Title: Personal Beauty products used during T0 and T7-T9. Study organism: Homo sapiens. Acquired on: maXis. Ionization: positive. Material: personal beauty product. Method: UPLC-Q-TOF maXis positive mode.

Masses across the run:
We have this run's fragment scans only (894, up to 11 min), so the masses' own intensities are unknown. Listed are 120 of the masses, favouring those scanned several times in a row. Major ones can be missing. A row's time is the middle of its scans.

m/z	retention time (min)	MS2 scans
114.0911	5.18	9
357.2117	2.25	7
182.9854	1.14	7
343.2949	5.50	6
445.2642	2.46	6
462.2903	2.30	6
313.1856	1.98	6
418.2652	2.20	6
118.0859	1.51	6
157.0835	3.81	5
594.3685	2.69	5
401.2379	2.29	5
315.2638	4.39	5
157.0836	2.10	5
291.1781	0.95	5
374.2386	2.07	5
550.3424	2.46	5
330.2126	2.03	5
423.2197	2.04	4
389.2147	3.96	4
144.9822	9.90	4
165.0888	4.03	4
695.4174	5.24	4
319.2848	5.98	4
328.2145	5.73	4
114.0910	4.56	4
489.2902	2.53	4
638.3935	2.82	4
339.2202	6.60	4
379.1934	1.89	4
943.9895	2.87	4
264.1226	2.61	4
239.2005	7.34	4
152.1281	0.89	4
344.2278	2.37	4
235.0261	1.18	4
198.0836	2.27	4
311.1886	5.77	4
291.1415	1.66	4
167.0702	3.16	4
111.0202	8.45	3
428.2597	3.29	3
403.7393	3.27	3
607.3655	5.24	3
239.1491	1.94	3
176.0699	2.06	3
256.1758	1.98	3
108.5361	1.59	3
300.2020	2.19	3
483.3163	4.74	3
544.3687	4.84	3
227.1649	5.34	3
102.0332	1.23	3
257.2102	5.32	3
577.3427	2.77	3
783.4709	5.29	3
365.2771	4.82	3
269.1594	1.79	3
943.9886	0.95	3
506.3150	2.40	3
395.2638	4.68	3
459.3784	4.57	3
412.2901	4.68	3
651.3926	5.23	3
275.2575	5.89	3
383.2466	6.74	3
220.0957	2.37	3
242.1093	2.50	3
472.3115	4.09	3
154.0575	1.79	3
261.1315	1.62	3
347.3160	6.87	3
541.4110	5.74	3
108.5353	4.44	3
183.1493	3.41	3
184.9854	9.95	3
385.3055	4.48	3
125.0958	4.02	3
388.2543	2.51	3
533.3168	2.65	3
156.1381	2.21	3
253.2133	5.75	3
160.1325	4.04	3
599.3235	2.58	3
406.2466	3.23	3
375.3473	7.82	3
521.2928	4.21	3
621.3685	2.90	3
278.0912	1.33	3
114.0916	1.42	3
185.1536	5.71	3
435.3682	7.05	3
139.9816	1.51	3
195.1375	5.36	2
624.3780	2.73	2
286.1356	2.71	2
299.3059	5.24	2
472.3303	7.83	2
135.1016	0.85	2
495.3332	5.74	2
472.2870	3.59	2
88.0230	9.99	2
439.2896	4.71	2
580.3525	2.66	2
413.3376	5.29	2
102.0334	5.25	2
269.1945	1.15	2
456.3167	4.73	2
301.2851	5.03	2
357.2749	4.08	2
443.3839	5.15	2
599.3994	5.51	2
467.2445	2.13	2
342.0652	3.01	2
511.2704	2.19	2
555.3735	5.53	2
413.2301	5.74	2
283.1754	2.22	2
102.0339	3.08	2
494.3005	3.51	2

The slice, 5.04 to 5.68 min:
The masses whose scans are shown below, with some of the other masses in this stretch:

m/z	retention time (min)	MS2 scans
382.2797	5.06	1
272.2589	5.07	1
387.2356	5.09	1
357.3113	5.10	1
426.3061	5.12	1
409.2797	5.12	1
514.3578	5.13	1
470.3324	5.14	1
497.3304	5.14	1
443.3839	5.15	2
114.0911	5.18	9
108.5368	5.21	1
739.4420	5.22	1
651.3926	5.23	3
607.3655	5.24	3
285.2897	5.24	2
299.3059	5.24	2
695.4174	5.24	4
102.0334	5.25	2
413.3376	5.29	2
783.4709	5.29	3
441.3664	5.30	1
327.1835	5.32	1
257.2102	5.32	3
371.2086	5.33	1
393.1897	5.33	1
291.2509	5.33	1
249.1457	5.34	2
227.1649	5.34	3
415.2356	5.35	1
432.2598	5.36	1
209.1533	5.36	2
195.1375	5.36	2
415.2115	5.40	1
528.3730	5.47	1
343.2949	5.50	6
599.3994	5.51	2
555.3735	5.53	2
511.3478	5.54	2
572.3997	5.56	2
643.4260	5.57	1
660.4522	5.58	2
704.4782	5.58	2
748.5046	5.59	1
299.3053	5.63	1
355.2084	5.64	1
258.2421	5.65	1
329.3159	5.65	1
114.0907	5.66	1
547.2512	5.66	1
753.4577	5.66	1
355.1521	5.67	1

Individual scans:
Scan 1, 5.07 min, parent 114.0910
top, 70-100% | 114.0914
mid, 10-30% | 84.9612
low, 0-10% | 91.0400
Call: Composition C6H12NO+; not identified further. A better scan would help confirm this.

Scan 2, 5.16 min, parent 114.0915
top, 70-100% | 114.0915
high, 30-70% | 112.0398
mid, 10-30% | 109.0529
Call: Composition C6H12NO+; not identified further. A better scan would help confirm this.

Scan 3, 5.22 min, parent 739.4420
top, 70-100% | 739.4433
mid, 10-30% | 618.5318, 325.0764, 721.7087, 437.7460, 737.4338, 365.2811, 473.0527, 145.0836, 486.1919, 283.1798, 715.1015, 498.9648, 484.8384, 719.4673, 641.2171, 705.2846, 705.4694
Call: Ion formula probably C34H68NaO15+. Another ion of the same compound would help confirm this. Much of the strong signal is not assigned to this ion.

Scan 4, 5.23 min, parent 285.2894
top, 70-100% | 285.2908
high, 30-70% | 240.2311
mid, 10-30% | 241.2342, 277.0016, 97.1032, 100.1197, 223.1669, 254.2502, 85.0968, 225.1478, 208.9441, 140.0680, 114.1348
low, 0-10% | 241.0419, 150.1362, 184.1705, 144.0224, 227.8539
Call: Composition C17H37N2O+; not identified further. A better scan would help confirm this.

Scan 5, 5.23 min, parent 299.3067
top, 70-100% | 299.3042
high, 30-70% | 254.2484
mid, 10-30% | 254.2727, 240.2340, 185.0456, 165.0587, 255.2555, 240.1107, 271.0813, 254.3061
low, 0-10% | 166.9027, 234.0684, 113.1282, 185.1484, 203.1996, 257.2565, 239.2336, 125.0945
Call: Ion formula probably C18H39N2O+. A better scan would help confirm this.

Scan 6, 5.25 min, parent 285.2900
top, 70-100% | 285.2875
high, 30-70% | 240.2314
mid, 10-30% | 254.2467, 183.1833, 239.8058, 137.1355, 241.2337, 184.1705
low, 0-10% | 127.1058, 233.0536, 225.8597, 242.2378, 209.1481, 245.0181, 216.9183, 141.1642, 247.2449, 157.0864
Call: Composition C17H37N2O+; not identified further. A better scan would help confirm this.

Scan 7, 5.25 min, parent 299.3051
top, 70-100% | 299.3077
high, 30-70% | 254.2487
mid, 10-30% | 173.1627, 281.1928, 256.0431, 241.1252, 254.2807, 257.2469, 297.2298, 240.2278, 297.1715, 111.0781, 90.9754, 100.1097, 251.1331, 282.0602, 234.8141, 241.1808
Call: Ion formula probably C18H39N2O+. A better scan would help confirm this. Much of the strong signal is not assigned to this ion.

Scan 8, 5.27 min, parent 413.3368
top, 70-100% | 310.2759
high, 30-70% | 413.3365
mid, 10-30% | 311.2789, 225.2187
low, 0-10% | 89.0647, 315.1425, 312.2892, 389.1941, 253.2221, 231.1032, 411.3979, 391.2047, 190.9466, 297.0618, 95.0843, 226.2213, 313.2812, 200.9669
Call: Formula candidates: C23H45N2O4+ 0.09.

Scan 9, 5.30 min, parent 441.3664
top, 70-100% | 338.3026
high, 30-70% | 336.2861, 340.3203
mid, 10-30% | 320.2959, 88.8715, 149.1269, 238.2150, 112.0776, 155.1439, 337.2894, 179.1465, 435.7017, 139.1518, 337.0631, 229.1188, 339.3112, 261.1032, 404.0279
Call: By mass alone: 155.1439 C10H19O+, 149.1269 C6H17N2O2+.

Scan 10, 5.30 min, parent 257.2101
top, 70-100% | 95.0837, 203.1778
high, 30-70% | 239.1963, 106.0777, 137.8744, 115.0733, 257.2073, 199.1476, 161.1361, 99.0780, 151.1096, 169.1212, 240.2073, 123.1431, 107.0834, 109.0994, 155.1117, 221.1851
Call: Ion formula probably C15H29O3+. A better scan would help confirm this. Much of the strong signal is not assigned to this ion.

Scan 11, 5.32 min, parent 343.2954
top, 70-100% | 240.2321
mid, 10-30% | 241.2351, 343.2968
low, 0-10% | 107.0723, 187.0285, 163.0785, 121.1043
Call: Composition C19H39N2O3+; not identified further. A better scan would help confirm this. Confidence 0.95.
Fragment ions:
343.2968 C19H39N2O3+ precursor
240.2321 C15H30NO+

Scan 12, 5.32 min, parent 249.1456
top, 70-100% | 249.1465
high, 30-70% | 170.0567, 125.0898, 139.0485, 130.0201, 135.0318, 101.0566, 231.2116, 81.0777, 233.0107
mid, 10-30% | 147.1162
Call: Composition C13H22NaO3+; not identified further. Another ion of the same compound would help confirm this. Much of the strong signal is not assigned to this ion.

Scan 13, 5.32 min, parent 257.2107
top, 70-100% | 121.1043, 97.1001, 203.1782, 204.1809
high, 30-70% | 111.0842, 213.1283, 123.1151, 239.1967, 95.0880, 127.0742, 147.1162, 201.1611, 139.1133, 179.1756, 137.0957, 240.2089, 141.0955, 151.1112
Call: Ion formula probably C15H29O3+. Much of the strong signal is not assigned to this ion.

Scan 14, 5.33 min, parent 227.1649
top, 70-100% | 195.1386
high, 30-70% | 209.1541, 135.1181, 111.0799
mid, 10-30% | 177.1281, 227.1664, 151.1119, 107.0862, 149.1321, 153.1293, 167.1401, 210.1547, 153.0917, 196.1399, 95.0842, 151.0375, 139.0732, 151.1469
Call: Composition C13H23O3+; not identified further. Confidence 1.00.
Fragment ions:
227.1664 C13H23O3+ precursor
209.1541 C13H21O2+ loss of H2O
195.1386 C12H19O2+ loss of CH4O
177.1281 C12H17O+
153.0917 C9H13O2+ loss of C4H10O
151.1469 C11H19+ loss of C2H4O3
151.1119 C10H15O+ loss of C3H8O2
149.1321 C11H17+ loss of C2H6O3
135.1181 C10H15+ loss of C3H8O3
111.0799 C7H11O+
107.0862 C8H11+
95.0842 C7H11+

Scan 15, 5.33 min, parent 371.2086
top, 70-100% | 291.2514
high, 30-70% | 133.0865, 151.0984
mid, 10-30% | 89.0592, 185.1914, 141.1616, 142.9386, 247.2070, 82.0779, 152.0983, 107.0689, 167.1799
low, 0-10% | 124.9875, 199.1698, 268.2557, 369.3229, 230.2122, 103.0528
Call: Likely formula C16H34O7S ([M+H]+, ion C16H35O7S+). A better scan would help confirm this. Confidence 0.76.
Fragment ions:
291.2514 C16H35O4+ loss of SO3
247.2070 C14H31OS+
199.1698 C12H23O2+
185.1914 C12H25O+
167.1799 C12H23+
133.0865 C6H13O3+
107.0689 C4H11O3+
103.0528 C8H7+
89.0592 C4H9O2+
Ranked candidates for C16H34O7S [M+H]+:
2-[2-(2-decoxyethoxy)ethoxy]ethyl hydrogen sulfate, CCCCCCCCCCOCCOCCOCCOS(=O)(=O)O, p=0.39
not listed, p=0.61

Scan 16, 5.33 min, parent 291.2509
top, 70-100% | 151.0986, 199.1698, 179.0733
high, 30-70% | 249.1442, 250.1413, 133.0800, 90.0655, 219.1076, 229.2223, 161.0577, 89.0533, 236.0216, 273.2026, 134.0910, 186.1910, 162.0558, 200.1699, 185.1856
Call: Ion formula probably C16H35O4+. A better scan would help confirm this. Much of the strong signal is not assigned to this ion.

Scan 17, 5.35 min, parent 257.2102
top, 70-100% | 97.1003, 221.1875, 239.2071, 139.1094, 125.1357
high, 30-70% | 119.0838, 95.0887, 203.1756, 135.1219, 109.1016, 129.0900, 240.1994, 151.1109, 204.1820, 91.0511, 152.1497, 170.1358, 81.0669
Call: Ion formula probably C15H29O3+. A better scan would help confirm this. Much of the strong signal is not assigned to this ion.

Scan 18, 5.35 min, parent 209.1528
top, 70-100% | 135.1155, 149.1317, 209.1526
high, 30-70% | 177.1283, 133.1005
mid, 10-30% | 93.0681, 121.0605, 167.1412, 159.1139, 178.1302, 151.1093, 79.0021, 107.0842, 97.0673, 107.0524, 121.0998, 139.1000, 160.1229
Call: Composition C13H21O2+; not identified further. Confidence 0.98.
Fragment ions:
209.1526 C13H21O2+ precursor
177.1283 C12H17O+ loss of CH4O
149.1317 C11H17+ loss of C2H4O2
135.1155 C10H15+ loss of C3H6O2
133.1005 C10H13+ loss of C3H8O2
121.0998 C9H13+ loss of C4H8O2
107.0842 C8H11+

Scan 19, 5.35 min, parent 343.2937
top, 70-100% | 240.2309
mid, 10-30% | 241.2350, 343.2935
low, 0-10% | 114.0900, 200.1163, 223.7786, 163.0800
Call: Composition C19H39N2O3+; not identified further. A better scan would help confirm this. Confidence 0.95.
Fragment ions:
343.2935 C19H39N2O3+ precursor
240.2309 C15H30NO+
114.0900 C6H12NO+

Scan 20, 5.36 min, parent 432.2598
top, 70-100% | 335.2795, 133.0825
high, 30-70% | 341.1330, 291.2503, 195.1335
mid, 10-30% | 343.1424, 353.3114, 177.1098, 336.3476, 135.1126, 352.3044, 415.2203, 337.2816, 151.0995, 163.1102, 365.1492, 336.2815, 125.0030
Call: Losses from the precursor: SO3 to 352.3044.

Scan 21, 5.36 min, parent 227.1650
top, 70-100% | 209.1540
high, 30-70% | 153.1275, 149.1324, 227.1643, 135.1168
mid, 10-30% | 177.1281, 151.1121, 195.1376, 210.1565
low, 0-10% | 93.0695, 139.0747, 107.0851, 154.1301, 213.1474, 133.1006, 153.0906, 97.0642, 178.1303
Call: Tentatively Methyl dihydrojasmonate, CCCCCC1C(=O)CCC1CC(=O)OC or a related isomer (C13H22O3, [M+H]+). Confidence 0.66.
Fragment ions:
227.1643 C13H23O3+ precursor
213.1474 C12H21O3+ loss of CH2
209.1540 C13H21O2+ loss of H2O
195.1376 C12H19O2+ loss of CH4O
177.1281 C12H17O+
153.1275 C10H17O+ loss of C3H6O2
153.0906 C9H13O2+ loss of C4H10O
151.1121 C10H15O+ loss of C3H8O2
149.1324 C11H17+ loss of C2H6O3
139.0747 C8H11O2+ loss of C5H12O
135.1168 C10H15+ loss of C3H8O3
133.1006 C10H13+
107.0851 C8H11+
97.0642 C6H9O+
93.0695 C7H9+

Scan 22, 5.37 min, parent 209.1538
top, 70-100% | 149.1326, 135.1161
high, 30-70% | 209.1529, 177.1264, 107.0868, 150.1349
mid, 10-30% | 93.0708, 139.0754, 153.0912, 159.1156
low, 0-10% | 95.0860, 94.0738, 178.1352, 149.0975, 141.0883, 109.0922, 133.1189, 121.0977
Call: Appears at about the same time as scan 21, and together they fit one molecule, C13H22O3, as [M+H]+ there and [M+H-H2O]+ here. The ion is then C13H21O2+.
Fragment ions:
209.1529 C13H21O2+ precursor
177.1264 C12H17O+ loss of CH4O
159.1156 C12H15+
153.0912 C9H13O2+ loss of C4H8
149.1326 C11H17+ loss of C2H4O2
139.0754 C8H11O2+ loss of C5H10
135.1161 C10H15+ loss of C3H6O2
107.0868 C8H11+
95.0860 C7H11+
93.0708 C7H9+

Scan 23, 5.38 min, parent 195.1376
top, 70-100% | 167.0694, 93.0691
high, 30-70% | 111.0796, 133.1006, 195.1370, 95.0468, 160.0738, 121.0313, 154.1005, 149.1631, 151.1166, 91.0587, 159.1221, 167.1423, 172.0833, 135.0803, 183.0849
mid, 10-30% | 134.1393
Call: Ion formula probably C12H19O2+. May be an in-source fragment. Much of the strong signal is not assigned to this ion.

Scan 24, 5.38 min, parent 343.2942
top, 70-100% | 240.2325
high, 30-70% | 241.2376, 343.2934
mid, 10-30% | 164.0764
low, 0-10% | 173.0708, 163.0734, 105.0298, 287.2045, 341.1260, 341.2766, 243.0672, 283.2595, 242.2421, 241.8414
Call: Composition C19H39N2O3+; not identified further. A better scan would help confirm this. Confidence 0.95.
Fragment ions:
343.2934 C19H39N2O3+ precursor
240.2325 C15H30NO+
105.0298 C2H5N2O3+

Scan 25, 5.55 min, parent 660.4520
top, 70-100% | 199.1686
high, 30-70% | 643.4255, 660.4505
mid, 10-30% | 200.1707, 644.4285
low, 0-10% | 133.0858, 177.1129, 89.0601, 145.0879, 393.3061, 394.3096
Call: Losses from the precursor: NH3 to 643.4255. By mass alone: 89.0601 C4H9O2+.

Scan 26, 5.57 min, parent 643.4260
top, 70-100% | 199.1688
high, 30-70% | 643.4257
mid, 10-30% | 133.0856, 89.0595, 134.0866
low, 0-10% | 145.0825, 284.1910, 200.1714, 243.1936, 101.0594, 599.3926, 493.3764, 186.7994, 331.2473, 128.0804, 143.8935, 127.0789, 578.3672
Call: Ion formula probably C31H63O13+. Confidence 0.54.
Fragment ions:
643.4257 C31H63O13+ precursor
493.3764 C26H53O8+
331.2473 C18H35O5+
243.1936 C14H27O3+
199.1688 C12H23O2+
133.0856 C6H13O3+
101.0594 C5H9O2+
89.0595 C4H9O2+

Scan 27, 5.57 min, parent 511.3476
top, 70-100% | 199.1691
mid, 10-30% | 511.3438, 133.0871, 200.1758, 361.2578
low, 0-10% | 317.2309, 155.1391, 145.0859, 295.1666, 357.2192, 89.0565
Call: Formula candidates: C26H47N4O6+ 0.10.

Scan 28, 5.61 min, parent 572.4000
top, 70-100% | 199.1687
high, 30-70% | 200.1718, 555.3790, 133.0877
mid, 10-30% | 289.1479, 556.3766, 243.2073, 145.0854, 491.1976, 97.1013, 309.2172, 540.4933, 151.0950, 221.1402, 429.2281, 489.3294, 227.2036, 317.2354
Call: Ion formula probably C27H58NO11+. The call may need more than this one scan.

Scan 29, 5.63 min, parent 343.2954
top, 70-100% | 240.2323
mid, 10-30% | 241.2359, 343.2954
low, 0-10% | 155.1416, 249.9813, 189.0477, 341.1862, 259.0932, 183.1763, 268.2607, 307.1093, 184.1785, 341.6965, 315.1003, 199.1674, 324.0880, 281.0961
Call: Ion formula probably C19H39N2O3+. A better scan would help confirm this. Confidence 0.88.
Fragment ions:
343.2954 C19H39N2O3+ precursor
240.2323 C15H30NO+
199.1674 C12H23O2+
155.1416 C10H19O+

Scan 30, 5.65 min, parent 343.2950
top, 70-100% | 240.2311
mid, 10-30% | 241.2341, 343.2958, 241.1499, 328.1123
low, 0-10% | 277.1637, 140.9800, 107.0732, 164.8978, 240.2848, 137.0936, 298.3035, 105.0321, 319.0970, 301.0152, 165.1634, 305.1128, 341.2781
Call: Ion formula probably C19H39N2O3+. Confidence 0.90. Class: Carboxylic acids and derivatives.
Fragment ions:
343.2958 C19H39N2O3+ precursor
240.2311 C15H30NO+
165.1634 C12H21+
105.0321 C7H5O+

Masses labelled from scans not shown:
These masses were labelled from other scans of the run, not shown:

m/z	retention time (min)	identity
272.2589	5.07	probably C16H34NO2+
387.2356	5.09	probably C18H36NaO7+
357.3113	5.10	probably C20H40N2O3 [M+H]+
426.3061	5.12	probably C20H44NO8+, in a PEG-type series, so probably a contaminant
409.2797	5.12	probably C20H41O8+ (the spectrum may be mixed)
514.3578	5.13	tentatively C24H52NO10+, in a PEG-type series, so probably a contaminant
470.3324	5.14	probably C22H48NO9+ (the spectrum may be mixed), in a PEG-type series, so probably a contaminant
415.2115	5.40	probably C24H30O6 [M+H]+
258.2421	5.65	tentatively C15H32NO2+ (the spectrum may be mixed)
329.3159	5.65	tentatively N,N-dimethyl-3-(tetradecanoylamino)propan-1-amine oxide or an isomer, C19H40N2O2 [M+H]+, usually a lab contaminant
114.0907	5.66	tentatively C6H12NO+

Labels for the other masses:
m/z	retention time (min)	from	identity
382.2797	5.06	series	likely a PEG-type polymer or detergent, in a series 44.026 Da apart in neutral mass
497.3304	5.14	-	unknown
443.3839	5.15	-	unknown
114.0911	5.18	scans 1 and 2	probably C6H12NO+
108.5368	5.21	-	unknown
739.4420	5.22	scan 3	tentatively C34H68NaO15+ (the spectrum may be mixed), in a PEG-type series, so probably a contaminant
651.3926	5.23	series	likely a PEG-type polymer or detergent, in a series 44.026 Da apart in neutral mass
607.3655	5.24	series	likely a PEG-type polymer or detergent, in a series 44.026 Da apart in neutral mass
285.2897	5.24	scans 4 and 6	probably C17H37N2O+
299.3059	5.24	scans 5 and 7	tentatively C18H39N2O+
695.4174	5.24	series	likely a PEG-type polymer or detergent, in a series 44.026 Da apart in neutral mass
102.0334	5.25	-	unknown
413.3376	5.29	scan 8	unknown
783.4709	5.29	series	likely a PEG-type polymer or detergent, in a series 44.026 Da apart in neutral mass
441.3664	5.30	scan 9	unknown
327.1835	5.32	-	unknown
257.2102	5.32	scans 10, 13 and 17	tentatively C15H29O3+ (the spectrum may be mixed)
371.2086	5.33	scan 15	probably C16H34O7S [M+H]+
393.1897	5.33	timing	probably [M+Na]+ of the molecule that gives 371.2086 (C16H34O7S)
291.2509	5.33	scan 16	tentatively C16H35O4+ (the spectrum may be mixed)
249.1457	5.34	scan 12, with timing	probably [M+Na]+ of the molecule that gives 227.1649 (tentatively Methyl dihydrojasmonate or an isomer)
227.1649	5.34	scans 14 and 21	tentatively Methyl dihydrojasmonate or an isomer, C13H22O3 [M+H]+
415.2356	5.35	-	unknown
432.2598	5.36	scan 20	unknown
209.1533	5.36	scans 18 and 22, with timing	probably [M+H-H2O]+ of the molecule that gives 227.1649 (tentatively Methyl dihydrojasmonate or an isomer)
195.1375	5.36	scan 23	tentatively C12H19O2+ (the spectrum may be mixed)
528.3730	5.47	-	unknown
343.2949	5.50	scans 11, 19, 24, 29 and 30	probably C19H39N2O3+
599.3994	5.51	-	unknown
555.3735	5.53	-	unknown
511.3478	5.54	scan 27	unknown
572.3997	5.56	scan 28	tentatively C27H58NO11+
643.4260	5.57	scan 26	tentatively C31H63O13+
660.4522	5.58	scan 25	unknown
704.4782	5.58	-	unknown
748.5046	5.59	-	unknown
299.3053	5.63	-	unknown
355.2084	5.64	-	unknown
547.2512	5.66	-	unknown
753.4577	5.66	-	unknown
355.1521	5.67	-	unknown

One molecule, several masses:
- At 5.33 min, 2 masses probably come from one molecule, C16H34O7S: 371.2086 [M+H]+ and 393.1897 [M+Na]+.
- At 5.34 min, 3 masses probably come from one molecule, tentatively Methyl dihydrojasmonate or an isomer (C13H22O3): 227.1649 [M+H]+, 249.1457 [M+Na]+ and 209.1533 [M+H-H2O]+.